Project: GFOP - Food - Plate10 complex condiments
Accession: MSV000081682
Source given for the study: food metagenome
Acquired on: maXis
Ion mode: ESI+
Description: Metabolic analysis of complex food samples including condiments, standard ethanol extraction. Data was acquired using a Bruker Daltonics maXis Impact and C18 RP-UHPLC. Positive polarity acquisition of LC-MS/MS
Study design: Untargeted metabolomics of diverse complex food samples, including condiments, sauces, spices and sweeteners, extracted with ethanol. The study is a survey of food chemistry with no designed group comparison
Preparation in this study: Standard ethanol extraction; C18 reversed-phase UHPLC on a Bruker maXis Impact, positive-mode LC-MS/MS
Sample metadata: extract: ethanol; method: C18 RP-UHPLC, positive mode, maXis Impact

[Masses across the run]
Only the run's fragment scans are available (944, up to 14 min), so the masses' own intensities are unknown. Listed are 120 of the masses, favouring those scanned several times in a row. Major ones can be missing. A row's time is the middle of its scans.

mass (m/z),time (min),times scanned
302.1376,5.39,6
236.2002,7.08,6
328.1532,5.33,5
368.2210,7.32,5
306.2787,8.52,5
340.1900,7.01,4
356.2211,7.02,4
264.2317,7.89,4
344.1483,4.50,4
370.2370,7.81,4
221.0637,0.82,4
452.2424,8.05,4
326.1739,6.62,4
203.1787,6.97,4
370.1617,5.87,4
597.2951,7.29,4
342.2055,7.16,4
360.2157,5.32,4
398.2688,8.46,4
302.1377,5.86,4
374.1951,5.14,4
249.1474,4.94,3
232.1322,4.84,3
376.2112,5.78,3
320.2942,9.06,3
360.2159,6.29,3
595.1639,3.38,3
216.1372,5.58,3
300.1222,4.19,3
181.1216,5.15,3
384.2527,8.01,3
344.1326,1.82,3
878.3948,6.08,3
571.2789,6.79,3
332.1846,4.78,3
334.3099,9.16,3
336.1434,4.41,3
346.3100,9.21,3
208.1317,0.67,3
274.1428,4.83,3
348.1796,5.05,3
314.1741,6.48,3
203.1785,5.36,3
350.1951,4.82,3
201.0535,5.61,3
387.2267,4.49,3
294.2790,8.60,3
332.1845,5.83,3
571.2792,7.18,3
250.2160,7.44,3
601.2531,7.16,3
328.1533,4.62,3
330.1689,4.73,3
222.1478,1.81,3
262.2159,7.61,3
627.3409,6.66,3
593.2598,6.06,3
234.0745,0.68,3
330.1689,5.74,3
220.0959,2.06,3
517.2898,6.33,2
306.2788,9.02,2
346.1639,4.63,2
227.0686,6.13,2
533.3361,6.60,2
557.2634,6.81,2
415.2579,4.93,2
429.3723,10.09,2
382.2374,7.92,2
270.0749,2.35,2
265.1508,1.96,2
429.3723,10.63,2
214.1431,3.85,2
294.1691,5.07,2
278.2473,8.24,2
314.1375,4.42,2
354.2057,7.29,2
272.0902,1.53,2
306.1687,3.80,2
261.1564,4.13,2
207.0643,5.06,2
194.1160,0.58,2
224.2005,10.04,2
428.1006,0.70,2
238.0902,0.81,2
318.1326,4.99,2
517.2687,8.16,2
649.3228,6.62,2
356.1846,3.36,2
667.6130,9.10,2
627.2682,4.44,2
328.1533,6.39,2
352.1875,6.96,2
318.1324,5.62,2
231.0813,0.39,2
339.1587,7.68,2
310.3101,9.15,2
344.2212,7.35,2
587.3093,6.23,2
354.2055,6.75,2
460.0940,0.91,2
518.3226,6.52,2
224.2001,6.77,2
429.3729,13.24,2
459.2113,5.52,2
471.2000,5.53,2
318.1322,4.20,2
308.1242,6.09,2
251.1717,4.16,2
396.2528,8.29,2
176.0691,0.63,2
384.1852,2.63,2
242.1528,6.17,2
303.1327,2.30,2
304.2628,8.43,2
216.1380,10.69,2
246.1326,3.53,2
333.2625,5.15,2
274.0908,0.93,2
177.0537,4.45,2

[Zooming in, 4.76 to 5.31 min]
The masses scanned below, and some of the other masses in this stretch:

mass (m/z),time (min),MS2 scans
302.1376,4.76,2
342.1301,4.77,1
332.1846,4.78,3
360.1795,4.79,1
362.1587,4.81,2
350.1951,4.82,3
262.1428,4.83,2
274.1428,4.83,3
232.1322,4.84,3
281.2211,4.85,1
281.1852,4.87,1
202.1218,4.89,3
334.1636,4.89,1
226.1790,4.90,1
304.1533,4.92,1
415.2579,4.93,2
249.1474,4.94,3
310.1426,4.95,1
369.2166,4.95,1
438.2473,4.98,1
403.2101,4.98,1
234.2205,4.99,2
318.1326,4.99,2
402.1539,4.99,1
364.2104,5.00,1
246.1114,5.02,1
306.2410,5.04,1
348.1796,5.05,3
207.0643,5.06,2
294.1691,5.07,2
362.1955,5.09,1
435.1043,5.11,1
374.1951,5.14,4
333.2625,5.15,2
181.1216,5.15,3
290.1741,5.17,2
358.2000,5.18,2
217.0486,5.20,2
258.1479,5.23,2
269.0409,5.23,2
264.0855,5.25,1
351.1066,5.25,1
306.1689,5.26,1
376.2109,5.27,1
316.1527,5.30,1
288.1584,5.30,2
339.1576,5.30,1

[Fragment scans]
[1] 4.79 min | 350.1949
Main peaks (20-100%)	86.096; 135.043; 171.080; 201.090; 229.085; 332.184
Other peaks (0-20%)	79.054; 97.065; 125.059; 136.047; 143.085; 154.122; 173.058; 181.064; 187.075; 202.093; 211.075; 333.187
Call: Ion C19H28NO5+, likely [M+H]+ of C19H27NO5; structure open. Estimated probability 0.86. Class: Benzodioxoles.
Ranked candidates for C19H27NO5 [M+H]+: O=C(CCCCC(O)C(O)c1ccc2c(c1)OCO2)N1CCCCC1 (in silico), p=0.19; other, p=0.81

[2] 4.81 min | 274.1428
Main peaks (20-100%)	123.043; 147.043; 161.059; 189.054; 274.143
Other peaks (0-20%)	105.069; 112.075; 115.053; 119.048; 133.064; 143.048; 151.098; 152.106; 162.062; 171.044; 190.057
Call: [M+H]+ of C16H19NO3; best candidate, uncertain: O=C(C=CC=Cc1ccc(O)c(O)c1)N1CCCCC1. Estimated probability 0.65.
Ranked candidates for C16H19NO3 [M+H]+: O=C(C=CC=Cc1ccc(O)c(O)c1)N1CCCCC1, p=0.65; O=C(C=CC=Cc1cccc(O)c1O)N1CCCCC1 (in silico), p=0.03; other, p=0.32

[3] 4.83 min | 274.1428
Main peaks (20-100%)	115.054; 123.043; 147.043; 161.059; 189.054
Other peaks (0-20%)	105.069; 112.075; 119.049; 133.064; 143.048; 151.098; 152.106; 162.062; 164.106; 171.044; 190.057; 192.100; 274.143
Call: [M+H]+ of C16H19NO3; best candidate, uncertain: O=C(C=CC=Cc1ccc(O)c(O)c1)N1CCCCC1. Estimated probability 0.65.
Ranked candidates for C16H19NO3 [M+H]+: O=C(C=CC=Cc1ccc(O)c(O)c1)N1CCCCC1, p=0.65; O=C(C=CC=Cc1cccc(O)c1O)N1CCCCC1 (in silico), p=0.03; other, p=0.32

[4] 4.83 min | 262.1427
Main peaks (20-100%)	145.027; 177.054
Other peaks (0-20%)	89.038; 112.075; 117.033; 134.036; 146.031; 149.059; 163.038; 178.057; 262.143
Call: The ion is C15H20NO3+. Estimated probability 1.00.

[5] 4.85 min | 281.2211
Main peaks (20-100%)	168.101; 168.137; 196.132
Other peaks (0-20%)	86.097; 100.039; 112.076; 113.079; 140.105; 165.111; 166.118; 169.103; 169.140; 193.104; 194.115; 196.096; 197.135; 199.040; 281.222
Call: Ion C16H29N2O2+, likely [M+H]+ of C16H28N2O2; structure open. Estimated probability 0.82. Class: Piperidines.
Ranked candidates for C16H28N2O2 [M+H]+: 1,6-di(piperidin-1-yl)hexane-1,6-dione, O=C(CCCCC(=O)N1CCCCC1)N1CCCCC1, p=0.08; CC1CC(C)CN(C(=O)CCC(=O)N2CCCC2C)C1, p=0.08; other, p=0.84

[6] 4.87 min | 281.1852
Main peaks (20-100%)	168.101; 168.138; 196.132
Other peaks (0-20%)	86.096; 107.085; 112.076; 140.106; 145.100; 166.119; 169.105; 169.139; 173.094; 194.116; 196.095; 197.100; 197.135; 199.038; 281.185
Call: Ion C15H25N2O3+, likely [M+H]+ of C15H24N2O3; structure open. Estimated probability 0.86.
Ranked candidates for C15H24N2O3 [M+H]+: CC(=O)C1CCCN1C(=O)CCC(=O)N1CCCCC1, p=0.10; other, p=0.90

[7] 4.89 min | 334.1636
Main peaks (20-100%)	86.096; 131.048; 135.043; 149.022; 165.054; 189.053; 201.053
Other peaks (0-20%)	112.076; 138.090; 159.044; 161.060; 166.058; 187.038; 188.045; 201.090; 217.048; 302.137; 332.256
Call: [M+H]+ of C18H23NO5; best candidate, uncertain: COC(c1ccc2c(c1)OCO2)C(O)C=CC(=O)N1CCCCC1. Estimated probability 0.53. Class: Benzodioxoles.
Ranked candidates for C18H23NO5 [M+H]+: COC(c1ccc2c(c1)OCO2)C(O)C=CC(=O)N1CCCCC1, p=0.53; other, p=0.47

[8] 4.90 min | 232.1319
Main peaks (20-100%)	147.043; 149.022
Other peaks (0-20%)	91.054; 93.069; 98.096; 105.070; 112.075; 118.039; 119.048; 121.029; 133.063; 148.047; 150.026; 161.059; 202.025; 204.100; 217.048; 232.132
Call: The ion is C14H18NO2+. A better scan would help confirm this. Much of the strong signal is not assigned to this ion.

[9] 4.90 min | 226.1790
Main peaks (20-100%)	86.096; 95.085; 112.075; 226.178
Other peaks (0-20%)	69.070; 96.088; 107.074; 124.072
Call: Tentative formulas, best first: C13H24NO2+, score 0.79. The first would be C13H23NO2 as [M+H]+. By mass alone: 95.085 C7H11+, 86.096 C5H12N+, 69.070 C5H9+. Commonly read as 86.096 (leucine or isoleucine immonium), though other structures fit.

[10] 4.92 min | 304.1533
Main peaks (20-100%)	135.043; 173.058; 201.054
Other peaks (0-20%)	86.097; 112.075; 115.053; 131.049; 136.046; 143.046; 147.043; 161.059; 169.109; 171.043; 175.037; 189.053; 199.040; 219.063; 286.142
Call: Ion C17H22NO4+, likely [M+H]+ of C17H21NO4; structure open. Estimated probability 0.99. Class: Benzodioxoles.
Ranked candidates for C17H21NO4 [M+H]+: O=C(C=CC(O)Cc1ccc2c(c1)OCO2)N1CCCCC1 (in silico), p=0.12; other, p=0.88

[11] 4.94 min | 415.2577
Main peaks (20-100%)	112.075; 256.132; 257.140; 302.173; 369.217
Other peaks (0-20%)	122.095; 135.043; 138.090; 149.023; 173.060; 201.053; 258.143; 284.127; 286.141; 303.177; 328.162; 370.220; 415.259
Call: Ion formula probably C24H35N2O4+. Estimated probability 0.54.

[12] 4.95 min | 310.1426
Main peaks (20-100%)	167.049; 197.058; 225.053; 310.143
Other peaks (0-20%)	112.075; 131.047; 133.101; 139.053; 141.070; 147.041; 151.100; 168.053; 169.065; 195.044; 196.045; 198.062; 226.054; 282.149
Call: The ion is C19H20NO3+. Estimated probability 0.99.

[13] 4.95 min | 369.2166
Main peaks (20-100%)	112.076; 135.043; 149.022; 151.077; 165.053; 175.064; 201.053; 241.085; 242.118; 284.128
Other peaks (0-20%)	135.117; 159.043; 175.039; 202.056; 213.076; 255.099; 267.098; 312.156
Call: Tentative formulas, best first: C22H29N2O3+, score 0.50. By mass alone: 135.117 C10H15+, 112.076 C6H10NO+.

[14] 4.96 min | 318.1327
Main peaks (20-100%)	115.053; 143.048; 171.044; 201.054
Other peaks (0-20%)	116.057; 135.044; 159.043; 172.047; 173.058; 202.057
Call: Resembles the [M+H]+ spectrum of Piperyline (O=C(C=CC=Cc1ccc2c(c1)OCO2)N1CCCC1, m/z 272.1281); the precursor differs by +CH2O2. So [M+H]+ of C17H19NO5.

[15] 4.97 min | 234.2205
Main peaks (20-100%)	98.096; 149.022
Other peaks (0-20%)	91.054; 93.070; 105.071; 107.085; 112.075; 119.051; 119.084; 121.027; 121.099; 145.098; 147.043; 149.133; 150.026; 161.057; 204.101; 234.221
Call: Ion formula probably C16H28N+. Much of the strong signal is not assigned to this ion.

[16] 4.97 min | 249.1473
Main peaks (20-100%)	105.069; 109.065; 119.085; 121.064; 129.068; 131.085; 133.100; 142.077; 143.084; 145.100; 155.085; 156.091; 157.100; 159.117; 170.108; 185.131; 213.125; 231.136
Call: Ion C15H21O3+, likely [M+H]+ of C15H20O3; structure open. Estimated probability 0.92. Class: Prenol lipids.

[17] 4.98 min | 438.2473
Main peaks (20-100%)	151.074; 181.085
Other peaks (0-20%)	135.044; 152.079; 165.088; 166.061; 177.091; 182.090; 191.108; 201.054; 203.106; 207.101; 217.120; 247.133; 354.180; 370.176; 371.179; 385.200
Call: [M+NH4]+ of C23H32O7; best candidate, uncertain: COc1ccc(CC(CO)C(CO)Cc2cc(OC)c(OC)c(OC)c2)cc1OC. Estimated probability 0.66.
Ranked candidates for C23H32O7 [M+NH4]+: COc1ccc(CC(CO)C(CO)Cc2cc(OC)c(OC)c(OC)c2)cc1OC, p=0.66; other, p=0.34

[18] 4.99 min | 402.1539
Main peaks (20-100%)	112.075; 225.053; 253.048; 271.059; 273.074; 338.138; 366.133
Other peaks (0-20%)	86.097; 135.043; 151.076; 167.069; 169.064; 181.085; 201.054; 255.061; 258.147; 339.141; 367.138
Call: Ion formula probably C21H24NO7+. Estimated probability 0.90.

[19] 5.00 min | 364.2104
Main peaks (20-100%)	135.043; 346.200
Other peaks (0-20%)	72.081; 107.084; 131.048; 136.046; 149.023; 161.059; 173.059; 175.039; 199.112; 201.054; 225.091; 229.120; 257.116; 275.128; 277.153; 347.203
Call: Ion C20H30NO5+, likely [M+H]+ of C20H29NO5; structure open. Estimated probability 0.94. Class: Benzodioxoles.

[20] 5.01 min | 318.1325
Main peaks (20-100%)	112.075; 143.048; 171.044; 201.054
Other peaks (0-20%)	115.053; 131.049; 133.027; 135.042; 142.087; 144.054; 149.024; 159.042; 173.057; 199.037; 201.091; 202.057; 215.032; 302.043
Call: Ion C17H20NO5+, likely [M+H]+ of C17H19NO5; structure open. Estimated probability 0.92.
Ranked candidates for C17H19NO5 [M+H]+: CC(C)C(NC(=O)C=CC=Cc1ccc2c(c1)OCO2)C(=O)O, p=0.35; other, p=0.65

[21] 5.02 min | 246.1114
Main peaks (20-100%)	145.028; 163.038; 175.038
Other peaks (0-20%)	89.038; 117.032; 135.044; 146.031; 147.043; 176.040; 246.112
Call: The ion is C14H16NO3+. Estimated probability 1.00. Class: Benzodioxoles.

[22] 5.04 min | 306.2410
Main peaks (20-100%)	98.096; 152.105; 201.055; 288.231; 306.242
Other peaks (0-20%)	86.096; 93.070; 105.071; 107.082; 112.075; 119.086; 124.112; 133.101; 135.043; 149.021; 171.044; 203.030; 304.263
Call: The ion is C19H32NO2+. Estimated probability 0.91.

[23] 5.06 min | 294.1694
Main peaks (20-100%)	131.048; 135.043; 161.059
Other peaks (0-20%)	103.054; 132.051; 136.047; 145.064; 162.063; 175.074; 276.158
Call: The ion is C16H24NO4+. Estimated probability 0.99. Class: Benzodioxoles.

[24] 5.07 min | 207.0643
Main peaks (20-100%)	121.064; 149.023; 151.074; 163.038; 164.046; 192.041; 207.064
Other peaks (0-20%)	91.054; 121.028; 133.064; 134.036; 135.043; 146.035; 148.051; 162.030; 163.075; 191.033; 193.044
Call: Neutral formula C11H10O4 ([M+H]+); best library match Citropten, SMILES COc1cc(OC)c2ccc(=O)oc2c1.

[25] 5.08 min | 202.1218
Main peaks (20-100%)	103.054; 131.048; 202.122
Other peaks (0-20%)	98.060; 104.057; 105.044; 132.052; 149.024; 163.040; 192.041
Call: Ion formula probably C13H16NO+. A better scan would help confirm this. Estimated probability 0.76.

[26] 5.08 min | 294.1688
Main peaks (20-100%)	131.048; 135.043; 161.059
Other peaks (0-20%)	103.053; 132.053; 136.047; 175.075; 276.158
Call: The ion is C16H24NO4+. Estimated probability 0.99. Class: Benzodioxoles.

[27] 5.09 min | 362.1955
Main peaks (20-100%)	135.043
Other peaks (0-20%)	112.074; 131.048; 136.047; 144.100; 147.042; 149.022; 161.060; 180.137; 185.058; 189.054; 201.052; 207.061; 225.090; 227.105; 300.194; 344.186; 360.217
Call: Ion C20H28NO5+, likely [M+H]+ of C20H27NO5; structure open. Estimated probability 0.91. Class: Benzodioxoles.
Ranked candidates for C20H27NO5 [M+H]+: CC(C)CNC(=O)C=CC=CCCC(O)C(O)c1ccc2c(c1)OCO2 (in silico), p=0.08; O=C(C=CCCCC(O)C(O)c1ccc2c(c1)OCO2)N1CCCCC1 (in silico), p=0.03; other, p=0.89

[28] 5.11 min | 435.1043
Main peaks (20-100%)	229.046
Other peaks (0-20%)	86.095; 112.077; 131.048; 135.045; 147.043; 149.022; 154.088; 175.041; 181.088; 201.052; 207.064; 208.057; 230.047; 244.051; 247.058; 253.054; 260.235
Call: Appears at about the same time as scan 24, and together they fit one molecule, C11H10O4, as [M+H]+ there and [2M+Na]+ here. Going by this scan only: By mass alone: 86.095 C5H12N+.

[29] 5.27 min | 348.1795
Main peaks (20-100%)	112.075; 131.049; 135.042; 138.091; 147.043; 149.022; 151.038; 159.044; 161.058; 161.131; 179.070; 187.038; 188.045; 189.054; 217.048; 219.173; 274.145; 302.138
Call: Ion C19H26NO5+, likely [M+H]+ of C19H25NO5; structure open. Estimated probability 0.74.
Ranked candidates for C19H25NO5 [M+H]+: CCOC(c1ccc2c(c1)OCO2)C(O)C=CC(=O)N1CCCCC1 (in silico), p=0.13; other, p=0.87

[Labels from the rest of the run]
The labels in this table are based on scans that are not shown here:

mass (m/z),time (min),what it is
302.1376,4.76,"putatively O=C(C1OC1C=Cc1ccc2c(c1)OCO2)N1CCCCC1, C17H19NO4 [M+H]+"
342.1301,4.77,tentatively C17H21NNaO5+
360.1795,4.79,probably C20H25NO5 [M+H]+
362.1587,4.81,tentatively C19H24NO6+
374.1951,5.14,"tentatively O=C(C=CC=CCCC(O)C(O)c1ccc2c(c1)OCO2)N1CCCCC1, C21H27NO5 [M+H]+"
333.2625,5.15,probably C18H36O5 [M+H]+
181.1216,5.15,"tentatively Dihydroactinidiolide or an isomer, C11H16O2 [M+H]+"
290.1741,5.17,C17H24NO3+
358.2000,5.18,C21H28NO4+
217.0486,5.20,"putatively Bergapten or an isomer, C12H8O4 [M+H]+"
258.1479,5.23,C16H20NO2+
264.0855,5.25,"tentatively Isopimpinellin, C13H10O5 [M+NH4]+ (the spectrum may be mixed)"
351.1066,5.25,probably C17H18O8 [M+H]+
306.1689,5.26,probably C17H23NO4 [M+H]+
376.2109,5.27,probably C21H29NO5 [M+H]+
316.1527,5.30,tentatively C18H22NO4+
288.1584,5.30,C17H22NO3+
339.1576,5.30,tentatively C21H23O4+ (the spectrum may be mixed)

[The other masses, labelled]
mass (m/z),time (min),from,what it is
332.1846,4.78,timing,probably [M+H-H2O]+ of the molecule that gives 350.1951 (C19H27NO5)
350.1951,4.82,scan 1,probably C19H27NO5 [M+H]+
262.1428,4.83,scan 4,C15H20NO3+
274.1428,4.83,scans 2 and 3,"tentatively O=C(C=CC=Cc1ccc(O)c(O)c1)N1CCCCC1, C16H19NO3 [M+H]+"
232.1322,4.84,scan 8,probably C14H18NO2+ (the spectrum may be mixed)
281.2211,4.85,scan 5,probably C16H28N2O2 [M+H]+
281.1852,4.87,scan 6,probably C15H24N2O3 [M+H]+
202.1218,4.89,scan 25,tentatively C13H16NO+
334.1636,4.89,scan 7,"tentatively COC(c1ccc2c(c1)OCO2)C(O)C=CC(=O)N1CCCCC1, C18H23NO5 [M+H]+"
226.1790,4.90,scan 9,unlabelled
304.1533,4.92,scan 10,probably C17H21NO4 [M+H]+
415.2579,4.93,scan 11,tentatively C24H35N2O4+
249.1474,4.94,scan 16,probably C15H20O3 [M+H]+
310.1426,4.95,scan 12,C19H20NO3+
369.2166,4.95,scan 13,unlabelled
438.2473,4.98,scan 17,"tentatively COc1ccc(CC(CO)C(CO)Cc2cc(OC)c(OC)c(OC)c2)cc1OC, C23H32O7 [M+NH4]+"
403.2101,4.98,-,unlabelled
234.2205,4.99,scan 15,tentatively C16H28N+ (the spectrum may be mixed)
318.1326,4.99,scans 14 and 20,probably C17H19NO5 [M+H]+
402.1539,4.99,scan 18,tentatively C21H24NO7+
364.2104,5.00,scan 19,probably C20H29NO5 [M+H]+
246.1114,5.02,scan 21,C14H16NO3+
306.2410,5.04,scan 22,C19H32NO2+
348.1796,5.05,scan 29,probably C19H25NO5 [M+H]+
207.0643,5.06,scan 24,"putatively Citropten, C11H10O4 [M+H]+"
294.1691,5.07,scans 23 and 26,C16H24NO4+
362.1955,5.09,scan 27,probably C20H27NO5 [M+H]+
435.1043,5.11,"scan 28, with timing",probably [2M+Na]+ of the molecule that gives 207.0643 (putatively Citropten)
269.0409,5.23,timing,probably [M+Na]+ of the molecule that gives 264.0855 (tentatively Isopimpinellin)

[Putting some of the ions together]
- At 4.82 min, 2 masses probably come from one molecule, C19H27NO5: 350.1951 [M+H]+ and 332.1846 [M+H-H2O]+.
- At 5.06 min, 2 masses probably come from one molecule, putatively Citropten (C11H10O4): 207.0643 [M+H]+ and 435.1043 [2M+Na]+.
- At 5.25 min, 2 masses probably come from one molecule, tentatively Isopimpinellin (C13H10O5): 264.0855 [M+NH4]+ and 269.0409 [M+Na]+.